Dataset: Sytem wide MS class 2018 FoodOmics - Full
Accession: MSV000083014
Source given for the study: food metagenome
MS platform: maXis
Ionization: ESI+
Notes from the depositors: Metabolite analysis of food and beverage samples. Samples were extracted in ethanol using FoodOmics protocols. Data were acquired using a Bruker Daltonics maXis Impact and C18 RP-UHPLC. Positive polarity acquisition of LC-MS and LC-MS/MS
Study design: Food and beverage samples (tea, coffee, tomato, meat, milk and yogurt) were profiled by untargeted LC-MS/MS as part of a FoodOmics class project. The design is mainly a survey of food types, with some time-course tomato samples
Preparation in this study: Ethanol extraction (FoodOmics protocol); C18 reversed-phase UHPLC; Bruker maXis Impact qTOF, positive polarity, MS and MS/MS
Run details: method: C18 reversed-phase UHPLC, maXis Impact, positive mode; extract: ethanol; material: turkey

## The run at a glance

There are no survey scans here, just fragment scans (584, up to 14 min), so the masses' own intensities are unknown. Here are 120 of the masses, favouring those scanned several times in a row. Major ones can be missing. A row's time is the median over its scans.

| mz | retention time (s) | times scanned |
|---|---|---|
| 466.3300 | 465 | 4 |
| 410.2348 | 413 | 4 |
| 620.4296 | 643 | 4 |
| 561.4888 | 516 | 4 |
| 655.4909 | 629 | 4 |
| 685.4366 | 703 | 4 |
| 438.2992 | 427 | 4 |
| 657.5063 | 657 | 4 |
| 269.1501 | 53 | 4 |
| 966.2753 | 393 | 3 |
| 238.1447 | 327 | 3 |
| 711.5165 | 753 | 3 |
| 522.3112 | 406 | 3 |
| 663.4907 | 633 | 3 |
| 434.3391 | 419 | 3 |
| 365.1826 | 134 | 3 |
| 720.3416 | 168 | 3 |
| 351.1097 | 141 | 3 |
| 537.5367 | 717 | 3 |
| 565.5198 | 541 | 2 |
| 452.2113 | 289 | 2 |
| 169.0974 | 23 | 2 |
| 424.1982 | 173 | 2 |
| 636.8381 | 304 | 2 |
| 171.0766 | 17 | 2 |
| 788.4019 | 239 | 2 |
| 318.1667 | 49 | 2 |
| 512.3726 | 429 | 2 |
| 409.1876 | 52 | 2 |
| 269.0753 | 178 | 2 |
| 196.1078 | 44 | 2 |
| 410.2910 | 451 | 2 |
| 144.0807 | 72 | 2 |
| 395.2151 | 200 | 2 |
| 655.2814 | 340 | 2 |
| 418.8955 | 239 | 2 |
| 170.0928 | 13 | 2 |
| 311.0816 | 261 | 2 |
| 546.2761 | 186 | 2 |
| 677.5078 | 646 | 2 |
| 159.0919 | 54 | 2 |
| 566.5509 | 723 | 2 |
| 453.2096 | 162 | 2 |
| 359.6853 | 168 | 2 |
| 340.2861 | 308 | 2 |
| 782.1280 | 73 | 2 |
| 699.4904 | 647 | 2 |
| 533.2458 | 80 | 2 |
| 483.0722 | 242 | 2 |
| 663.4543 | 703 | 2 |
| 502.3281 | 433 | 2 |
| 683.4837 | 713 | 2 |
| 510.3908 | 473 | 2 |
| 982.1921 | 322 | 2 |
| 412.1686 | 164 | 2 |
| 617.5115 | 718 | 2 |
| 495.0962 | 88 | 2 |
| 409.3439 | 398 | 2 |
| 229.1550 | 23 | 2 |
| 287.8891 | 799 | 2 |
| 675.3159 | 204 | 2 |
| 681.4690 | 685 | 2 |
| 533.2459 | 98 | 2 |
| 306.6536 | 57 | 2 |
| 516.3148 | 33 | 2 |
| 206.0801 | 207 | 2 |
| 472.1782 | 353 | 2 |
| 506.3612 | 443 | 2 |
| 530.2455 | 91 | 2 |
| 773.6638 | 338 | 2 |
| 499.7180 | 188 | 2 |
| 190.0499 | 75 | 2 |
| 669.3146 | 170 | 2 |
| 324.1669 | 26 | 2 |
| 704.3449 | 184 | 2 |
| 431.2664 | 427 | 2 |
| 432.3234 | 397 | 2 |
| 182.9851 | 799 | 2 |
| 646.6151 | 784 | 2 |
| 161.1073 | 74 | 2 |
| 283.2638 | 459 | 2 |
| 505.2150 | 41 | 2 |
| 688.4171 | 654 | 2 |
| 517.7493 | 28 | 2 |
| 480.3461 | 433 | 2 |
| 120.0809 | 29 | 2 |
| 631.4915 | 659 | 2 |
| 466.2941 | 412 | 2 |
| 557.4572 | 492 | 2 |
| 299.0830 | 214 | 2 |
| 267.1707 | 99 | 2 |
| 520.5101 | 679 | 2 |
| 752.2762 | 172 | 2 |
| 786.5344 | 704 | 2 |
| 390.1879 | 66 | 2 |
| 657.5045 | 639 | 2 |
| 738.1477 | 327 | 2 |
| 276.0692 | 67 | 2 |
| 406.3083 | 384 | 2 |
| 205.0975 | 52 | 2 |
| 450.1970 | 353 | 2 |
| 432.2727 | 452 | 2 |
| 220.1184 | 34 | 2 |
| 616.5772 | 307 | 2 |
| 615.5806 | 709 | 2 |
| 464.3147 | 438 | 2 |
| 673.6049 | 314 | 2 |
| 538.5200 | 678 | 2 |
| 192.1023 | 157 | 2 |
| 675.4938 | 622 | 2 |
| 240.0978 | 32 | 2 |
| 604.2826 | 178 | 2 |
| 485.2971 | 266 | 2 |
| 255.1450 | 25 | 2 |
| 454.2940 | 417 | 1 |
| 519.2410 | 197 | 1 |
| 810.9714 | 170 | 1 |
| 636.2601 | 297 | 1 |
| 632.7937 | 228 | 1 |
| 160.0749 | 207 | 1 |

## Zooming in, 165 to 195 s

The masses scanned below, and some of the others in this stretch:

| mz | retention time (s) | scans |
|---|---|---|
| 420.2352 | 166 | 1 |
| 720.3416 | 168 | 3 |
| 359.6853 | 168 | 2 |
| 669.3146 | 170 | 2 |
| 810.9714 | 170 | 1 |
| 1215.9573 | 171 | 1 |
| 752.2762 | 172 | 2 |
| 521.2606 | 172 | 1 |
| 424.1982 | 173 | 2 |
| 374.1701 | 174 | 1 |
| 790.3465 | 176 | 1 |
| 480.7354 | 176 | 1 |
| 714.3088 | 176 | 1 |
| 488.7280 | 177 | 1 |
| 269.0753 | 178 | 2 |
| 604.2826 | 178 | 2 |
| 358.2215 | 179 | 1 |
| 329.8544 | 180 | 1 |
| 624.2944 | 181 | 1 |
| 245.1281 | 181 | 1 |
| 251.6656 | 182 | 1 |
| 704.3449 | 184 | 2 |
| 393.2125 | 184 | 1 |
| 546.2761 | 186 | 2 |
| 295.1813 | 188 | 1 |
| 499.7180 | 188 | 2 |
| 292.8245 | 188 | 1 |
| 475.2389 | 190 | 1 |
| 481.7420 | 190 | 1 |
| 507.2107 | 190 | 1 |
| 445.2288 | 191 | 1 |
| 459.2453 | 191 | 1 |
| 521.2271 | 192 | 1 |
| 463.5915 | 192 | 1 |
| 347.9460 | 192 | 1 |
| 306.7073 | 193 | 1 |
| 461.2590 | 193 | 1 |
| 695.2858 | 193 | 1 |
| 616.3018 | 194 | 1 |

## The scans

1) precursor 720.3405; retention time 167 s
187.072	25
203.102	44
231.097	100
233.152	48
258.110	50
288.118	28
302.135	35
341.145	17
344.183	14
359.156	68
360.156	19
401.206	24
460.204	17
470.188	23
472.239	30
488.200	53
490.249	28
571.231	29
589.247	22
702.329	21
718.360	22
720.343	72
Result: Losses from the precursor: H2O to 702.329.

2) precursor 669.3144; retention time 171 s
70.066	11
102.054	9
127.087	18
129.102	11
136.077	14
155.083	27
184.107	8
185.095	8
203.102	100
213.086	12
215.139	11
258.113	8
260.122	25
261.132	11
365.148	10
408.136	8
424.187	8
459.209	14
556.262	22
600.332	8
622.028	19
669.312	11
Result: By mass alone: 127.087 C6H11N2O+, 70.066 C4H8N+.

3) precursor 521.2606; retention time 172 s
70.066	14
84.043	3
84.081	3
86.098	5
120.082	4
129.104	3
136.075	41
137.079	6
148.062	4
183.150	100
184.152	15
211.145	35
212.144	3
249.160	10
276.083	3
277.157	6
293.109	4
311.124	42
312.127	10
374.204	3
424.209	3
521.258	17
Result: C25H37N4O8+; most likely C25H36N4O8 as [M+H]+. No structure assigned. Likely class: Polypeptides.
Peaks: 521.258: precursor | 311.124: C14H19N2O6+ | 249.160: C14H21N2O2+ | 211.145: C11H19N2O2+ | 183.150: C10H19N2O+ | 136.075: C8H10NO+ | 70.066: C4H8N+
Ranked candidates for C25H36N4O8 [M+H]+: 15% CCC(C)C(NC(=O)C1CCCN1)C(=O)NC(Cc1ccc(O)cc1)C(=O)NC(CCC(=O)O)C(=O)O (in silico) | 9% CC(C)CC(NC(=O)C1CCCN1)C(=O)NC(Cc1ccc(O)cc1)C(=O)NC(CCC(=O)O)C(=O)O (in silico) | 76% not listed

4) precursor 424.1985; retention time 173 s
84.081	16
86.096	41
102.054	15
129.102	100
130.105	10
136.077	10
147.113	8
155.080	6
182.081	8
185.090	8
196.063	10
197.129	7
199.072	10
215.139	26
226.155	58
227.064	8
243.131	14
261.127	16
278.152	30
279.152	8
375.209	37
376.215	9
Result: By mass alone: 147.113 C6H15N2O2+, 136.077 C8H10NO+, 102.054 C4H8NO2+, 86.096 C5H12N+, 84.081 C5H10N+.

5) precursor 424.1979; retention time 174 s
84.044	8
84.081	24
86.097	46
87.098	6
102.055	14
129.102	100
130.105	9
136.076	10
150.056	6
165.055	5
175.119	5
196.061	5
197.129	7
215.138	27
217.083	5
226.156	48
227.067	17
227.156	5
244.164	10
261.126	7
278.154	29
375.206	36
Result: By mass alone: 102.055 C4H8NO2+, 86.097 C5H12N+, 84.081 C5H10N+, 84.044 C4H6NO+. Candidate ion formulas, none certain: C20H31N3O5P+, score 0.13.

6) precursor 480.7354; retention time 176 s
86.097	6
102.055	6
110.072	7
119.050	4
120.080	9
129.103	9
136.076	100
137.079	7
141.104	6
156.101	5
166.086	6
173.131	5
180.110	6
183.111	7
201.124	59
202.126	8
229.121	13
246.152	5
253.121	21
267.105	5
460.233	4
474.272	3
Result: By mass alone: 129.103 C6H13N2O+, 120.080 C8H10N+, 102.055 C4H8NO2+.

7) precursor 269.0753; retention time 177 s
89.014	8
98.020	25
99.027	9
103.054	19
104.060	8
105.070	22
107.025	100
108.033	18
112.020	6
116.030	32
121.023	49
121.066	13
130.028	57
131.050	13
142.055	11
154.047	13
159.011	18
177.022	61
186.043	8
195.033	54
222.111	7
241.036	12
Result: By mass alone: 103.054 C8H7+.

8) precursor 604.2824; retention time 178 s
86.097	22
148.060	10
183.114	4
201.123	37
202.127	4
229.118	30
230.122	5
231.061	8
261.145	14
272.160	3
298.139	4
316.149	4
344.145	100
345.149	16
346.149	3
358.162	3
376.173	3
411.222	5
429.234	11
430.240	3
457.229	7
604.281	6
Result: C25H42N5O12+; most likely C25H41N5O12 as [M+H]+. No structure assigned.
Peaks: 604.281: precursor | 344.145: C14H22N3O7+ | 316.149: C13H22N3O6+ | 261.145: C11H21N2O5+ | 231.061: C8H11N2O6+ | 229.118: C10H17N2O4+ | 201.123: C9H17N2O3+ | 183.114: C9H15N2O2+ | 148.060: C5H10NO4+ | 86.097: C5H12N+
Ranked candidates for C25H41N5O12 [M+H]+: 7% CCC(C)C(N)C(=O)NC(CC(=O)O)C(=O)NC(CC(=O)O)C(=O)NC(C(=O)NC(CCC(=O)O)C(=O)O)C(C)CC (in silico) | 5% CCC(C)C(NC(=O)C(CC(=O)O)NC(=O)C(CC(=O)O)NC(=O)C(N)CC(C)C)C(=O)NC(CCC(=O)O)C(=O)O (in silico) | 88% not listed

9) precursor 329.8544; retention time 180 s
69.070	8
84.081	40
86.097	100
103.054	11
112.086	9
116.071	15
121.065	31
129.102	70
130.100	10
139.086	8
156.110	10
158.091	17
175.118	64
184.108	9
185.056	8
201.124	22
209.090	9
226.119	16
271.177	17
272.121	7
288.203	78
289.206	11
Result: By mass alone: 116.071 C5H10NO2+, 103.054 C8H7+, 86.097 C5H12N+, 84.081 C5H10N+, 69.070 C5H9+.

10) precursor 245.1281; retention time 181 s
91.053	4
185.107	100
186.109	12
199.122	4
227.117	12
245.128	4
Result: Ion formula C14H17N2O2+; adduct and structure open.
Peaks: 245.128: precursor | 227.117: C14H15N2O+ (loss of H2O) | 199.122: C13H15N2+ (loss of CH2O2) | 185.107: C12H13N2+ (loss of C2H4O2)

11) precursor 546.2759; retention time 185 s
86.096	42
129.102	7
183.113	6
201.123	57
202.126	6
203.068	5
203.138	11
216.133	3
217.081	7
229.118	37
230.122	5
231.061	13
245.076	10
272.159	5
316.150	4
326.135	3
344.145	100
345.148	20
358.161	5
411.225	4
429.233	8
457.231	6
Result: C23H40N5O10+; most likely C23H39N5O10 as [M+H]+. No structure assigned. Likely class: Polypeptides.
Peaks: 457.231: C20H33N4O8+ (loss of C3H7NO2) | 429.233: C19H33N4O7+ | 358.161: C15H24N3O7+ | 344.145: C14H22N3O7+ | 272.159: C12H22N3O4+ | 245.076: C9H13N2O6+ | 231.061: C8H11N2O6+ | 229.118: C10H17N2O4+ | 203.138: C9H19N2O3+ | 203.068: C7H11N2O5+ | 201.123: C9H17N2O3+ | 183.113: C9H15N2O2+ | 129.102: C6H13N2O+ | 86.096: C5H12N+

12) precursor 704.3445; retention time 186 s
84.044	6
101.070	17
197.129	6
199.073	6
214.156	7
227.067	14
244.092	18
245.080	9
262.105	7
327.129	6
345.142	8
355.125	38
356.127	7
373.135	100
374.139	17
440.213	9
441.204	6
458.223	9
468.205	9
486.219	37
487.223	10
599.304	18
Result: C29H50N7O13+; most likely C29H49N7O13 as [M+H]+. No structure assigned. Likely class: Polypeptides.
Peaks: 599.304: C26H43N6O10+ | 345.142: C13H21N4O7+ | 244.092: C9H14N3O5+ | 199.073: C9H7N6+ | 197.129: C10H17N2O2+ | 101.070: C4H9N2O+ | 84.044: C4H6NO+

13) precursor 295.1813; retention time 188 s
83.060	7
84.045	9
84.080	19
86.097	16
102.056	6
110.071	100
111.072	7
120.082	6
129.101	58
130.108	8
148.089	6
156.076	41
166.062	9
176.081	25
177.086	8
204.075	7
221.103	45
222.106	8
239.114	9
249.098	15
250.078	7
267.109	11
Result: By mass alone: 102.056 C4H8NO2+, 86.097 C5H12N+, 84.080 C5H10N+, 84.045 C4H6NO+, 83.060 C4H7N2+.

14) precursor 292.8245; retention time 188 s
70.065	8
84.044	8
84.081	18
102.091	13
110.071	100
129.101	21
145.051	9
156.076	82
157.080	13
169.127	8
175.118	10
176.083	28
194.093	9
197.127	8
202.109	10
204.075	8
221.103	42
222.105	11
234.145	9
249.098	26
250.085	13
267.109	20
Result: By mass alone: 84.081 C5H10N+, 84.044 C4H6NO+, 70.065 C4H8N+.

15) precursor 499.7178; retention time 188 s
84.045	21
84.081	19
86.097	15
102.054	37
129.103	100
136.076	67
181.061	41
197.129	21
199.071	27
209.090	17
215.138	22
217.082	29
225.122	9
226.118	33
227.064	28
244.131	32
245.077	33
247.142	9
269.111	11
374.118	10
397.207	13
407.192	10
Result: By mass alone: 129.103 C6H13N2O+, 102.054 C4H8NO2+, 86.097 C5H12N+, 84.081 C5H10N+, 84.045 C4H6NO+.

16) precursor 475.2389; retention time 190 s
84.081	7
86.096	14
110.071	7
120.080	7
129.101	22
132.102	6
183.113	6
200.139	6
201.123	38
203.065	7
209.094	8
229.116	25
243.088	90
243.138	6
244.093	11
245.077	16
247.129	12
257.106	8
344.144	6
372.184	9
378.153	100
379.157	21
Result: By mass alone: 120.080 C8H10N+, 110.071 C5H8N3+, 86.096 C5H12N+, 84.081 C5H10N+.

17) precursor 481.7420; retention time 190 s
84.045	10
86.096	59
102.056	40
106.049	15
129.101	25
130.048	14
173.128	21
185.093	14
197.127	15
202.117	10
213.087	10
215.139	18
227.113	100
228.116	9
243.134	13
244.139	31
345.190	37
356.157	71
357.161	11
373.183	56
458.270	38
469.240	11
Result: By mass alone: 106.049 C3H8NO3+, 102.056 C4H8NO2+, 86.096 C5H12N+, 84.045 C4H6NO+.

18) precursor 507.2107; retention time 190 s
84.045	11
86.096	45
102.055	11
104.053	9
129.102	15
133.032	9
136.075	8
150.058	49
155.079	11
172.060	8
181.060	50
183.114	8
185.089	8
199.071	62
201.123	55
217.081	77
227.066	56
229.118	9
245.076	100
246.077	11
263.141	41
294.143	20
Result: By mass alone: 102.055 C4H8NO2+, 86.096 C5H12N+, 84.045 C4H6NO+.

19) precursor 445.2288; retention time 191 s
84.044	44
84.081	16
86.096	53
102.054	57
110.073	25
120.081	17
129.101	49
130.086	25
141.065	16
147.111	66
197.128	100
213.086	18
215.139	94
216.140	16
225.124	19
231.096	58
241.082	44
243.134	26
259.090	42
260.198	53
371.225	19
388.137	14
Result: By mass alone: 120.081 C8H10N+, 102.054 C4H8NO2+, 86.096 C5H12N+, 84.081 C5H10N+, 84.044 C4H6NO+.

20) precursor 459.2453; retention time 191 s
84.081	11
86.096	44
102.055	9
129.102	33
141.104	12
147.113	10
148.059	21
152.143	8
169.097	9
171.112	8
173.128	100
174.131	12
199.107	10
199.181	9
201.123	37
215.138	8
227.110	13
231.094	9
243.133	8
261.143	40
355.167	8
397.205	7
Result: By mass alone: 152.143 C10H18N+, 102.055 C4H8NO2+, 86.096 C5H12N+, 84.081 C5H10N+.

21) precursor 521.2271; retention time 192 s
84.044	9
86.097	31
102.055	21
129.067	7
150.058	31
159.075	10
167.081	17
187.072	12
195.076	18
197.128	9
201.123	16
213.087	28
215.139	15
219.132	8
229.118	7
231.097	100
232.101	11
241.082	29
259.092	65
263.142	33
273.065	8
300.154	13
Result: C21H37N4O9S+; most likely C21H36N4O9S as [M+H]+. No structure assigned.
Peaks: 259.092: C10H15N2O6+ | 241.082: C10H13N2O5+ | 231.097: C9H15N2O5+ | 229.118: C10H17N2O4+ | 215.139: C10H19N2O3+ | 213.087: C9H13N2O4+ | 201.123: C9H17N2O3+ | 197.128: C10H17N2O2+ | 195.076: C9H11N2O3+ | 187.072: C7H11N2O4+ | 167.081: C8H11N2O2+ | 150.058: C5H12NO2S+ | 129.067: C5H9N2O2+ | 102.055: C4H8NO2+ | 86.097: C5H12N+ | 84.044: C4H6NO+
Ranked candidates for C21H36N4O9S [M+H]+: 10% CSCCC(NC(=O)C(CC(C)C)NC(=O)C(CCC(=O)O)NC(=O)C(N)CCC(=O)O)C(=O)O (in silico) | 4% CCC(C)C(NC(=O)C(CCC(=O)O)NC(=O)C(N)CCC(=O)O)C(=O)NC(CCSC)C(=O)O (in silico) | 86% not listed

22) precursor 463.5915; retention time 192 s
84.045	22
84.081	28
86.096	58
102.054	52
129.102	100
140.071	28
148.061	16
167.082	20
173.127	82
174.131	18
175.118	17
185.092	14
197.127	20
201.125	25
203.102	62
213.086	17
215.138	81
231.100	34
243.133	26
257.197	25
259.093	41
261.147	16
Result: By mass alone: 102.054 C4H8NO2+, 86.096 C5H12N+, 84.081 C5H10N+, 84.045 C4H6NO+.

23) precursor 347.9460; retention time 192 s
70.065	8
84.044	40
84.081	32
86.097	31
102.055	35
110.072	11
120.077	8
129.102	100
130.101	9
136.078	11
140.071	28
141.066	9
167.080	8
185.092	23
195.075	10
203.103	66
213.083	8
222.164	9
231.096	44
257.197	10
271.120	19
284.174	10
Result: By mass alone: 141.066 C6H9N2O2+, 140.071 C7H10NO2+, 102.055 C4H8NO2+, 86.097 C5H12N+, 84.081 C5H10N+, 84.044 C4H6NO+, 70.065 C4H8N+.

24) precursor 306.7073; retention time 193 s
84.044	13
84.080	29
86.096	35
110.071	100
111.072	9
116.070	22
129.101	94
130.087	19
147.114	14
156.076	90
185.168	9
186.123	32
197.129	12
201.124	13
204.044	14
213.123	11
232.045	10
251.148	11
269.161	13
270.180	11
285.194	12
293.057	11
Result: By mass alone: 86.096 C5H12N+, 84.080 C5H10N+, 84.044 C4H6NO+.

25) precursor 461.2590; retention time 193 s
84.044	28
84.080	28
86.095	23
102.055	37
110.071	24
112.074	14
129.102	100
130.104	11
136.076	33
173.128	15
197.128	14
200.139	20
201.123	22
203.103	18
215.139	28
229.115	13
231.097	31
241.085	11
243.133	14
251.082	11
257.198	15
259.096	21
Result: By mass alone: 136.076 C8H10NO+, 110.071 C5H8N3+, 102.055 C4H8NO2+, 84.080 C5H10N+, 84.044 C4H6NO+.

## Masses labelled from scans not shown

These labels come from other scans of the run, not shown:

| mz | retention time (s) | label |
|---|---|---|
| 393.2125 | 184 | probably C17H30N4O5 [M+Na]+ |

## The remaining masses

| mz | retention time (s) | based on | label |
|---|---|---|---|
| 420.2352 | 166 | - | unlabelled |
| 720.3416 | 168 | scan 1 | unlabelled |
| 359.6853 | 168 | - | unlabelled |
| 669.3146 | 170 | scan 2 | unlabelled |
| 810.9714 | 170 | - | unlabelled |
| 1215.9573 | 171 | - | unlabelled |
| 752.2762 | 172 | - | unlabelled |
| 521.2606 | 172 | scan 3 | probably C25H36N4O8 [M+H]+ |
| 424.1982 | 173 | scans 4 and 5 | unlabelled |
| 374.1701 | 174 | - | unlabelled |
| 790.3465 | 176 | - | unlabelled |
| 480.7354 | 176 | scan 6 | unlabelled |
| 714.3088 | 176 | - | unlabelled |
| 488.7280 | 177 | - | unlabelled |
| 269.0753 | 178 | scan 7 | unlabelled |
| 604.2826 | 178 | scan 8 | probably C25H41N5O12 [M+H]+ |
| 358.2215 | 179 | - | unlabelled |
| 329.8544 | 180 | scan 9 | unlabelled |
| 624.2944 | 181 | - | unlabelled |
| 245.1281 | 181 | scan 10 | C14H17N2O2+ |
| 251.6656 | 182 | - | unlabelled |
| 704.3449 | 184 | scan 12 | probably C29H49N7O13 [M+H]+ |
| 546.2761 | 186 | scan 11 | probably C23H39N5O10 [M+H]+ |
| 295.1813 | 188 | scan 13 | unlabelled |
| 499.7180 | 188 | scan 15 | unlabelled |
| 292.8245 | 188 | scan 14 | unlabelled |
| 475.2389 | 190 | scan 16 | unlabelled |
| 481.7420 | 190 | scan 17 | unlabelled |
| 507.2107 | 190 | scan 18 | unlabelled |
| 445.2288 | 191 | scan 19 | unlabelled |
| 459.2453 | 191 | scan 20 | unlabelled |
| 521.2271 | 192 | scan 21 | probably C21H36N4O9S [M+H]+ |
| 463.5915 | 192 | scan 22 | unlabelled |
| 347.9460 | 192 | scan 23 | unlabelled |
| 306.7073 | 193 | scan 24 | unlabelled |
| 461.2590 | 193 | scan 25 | unlabelled |
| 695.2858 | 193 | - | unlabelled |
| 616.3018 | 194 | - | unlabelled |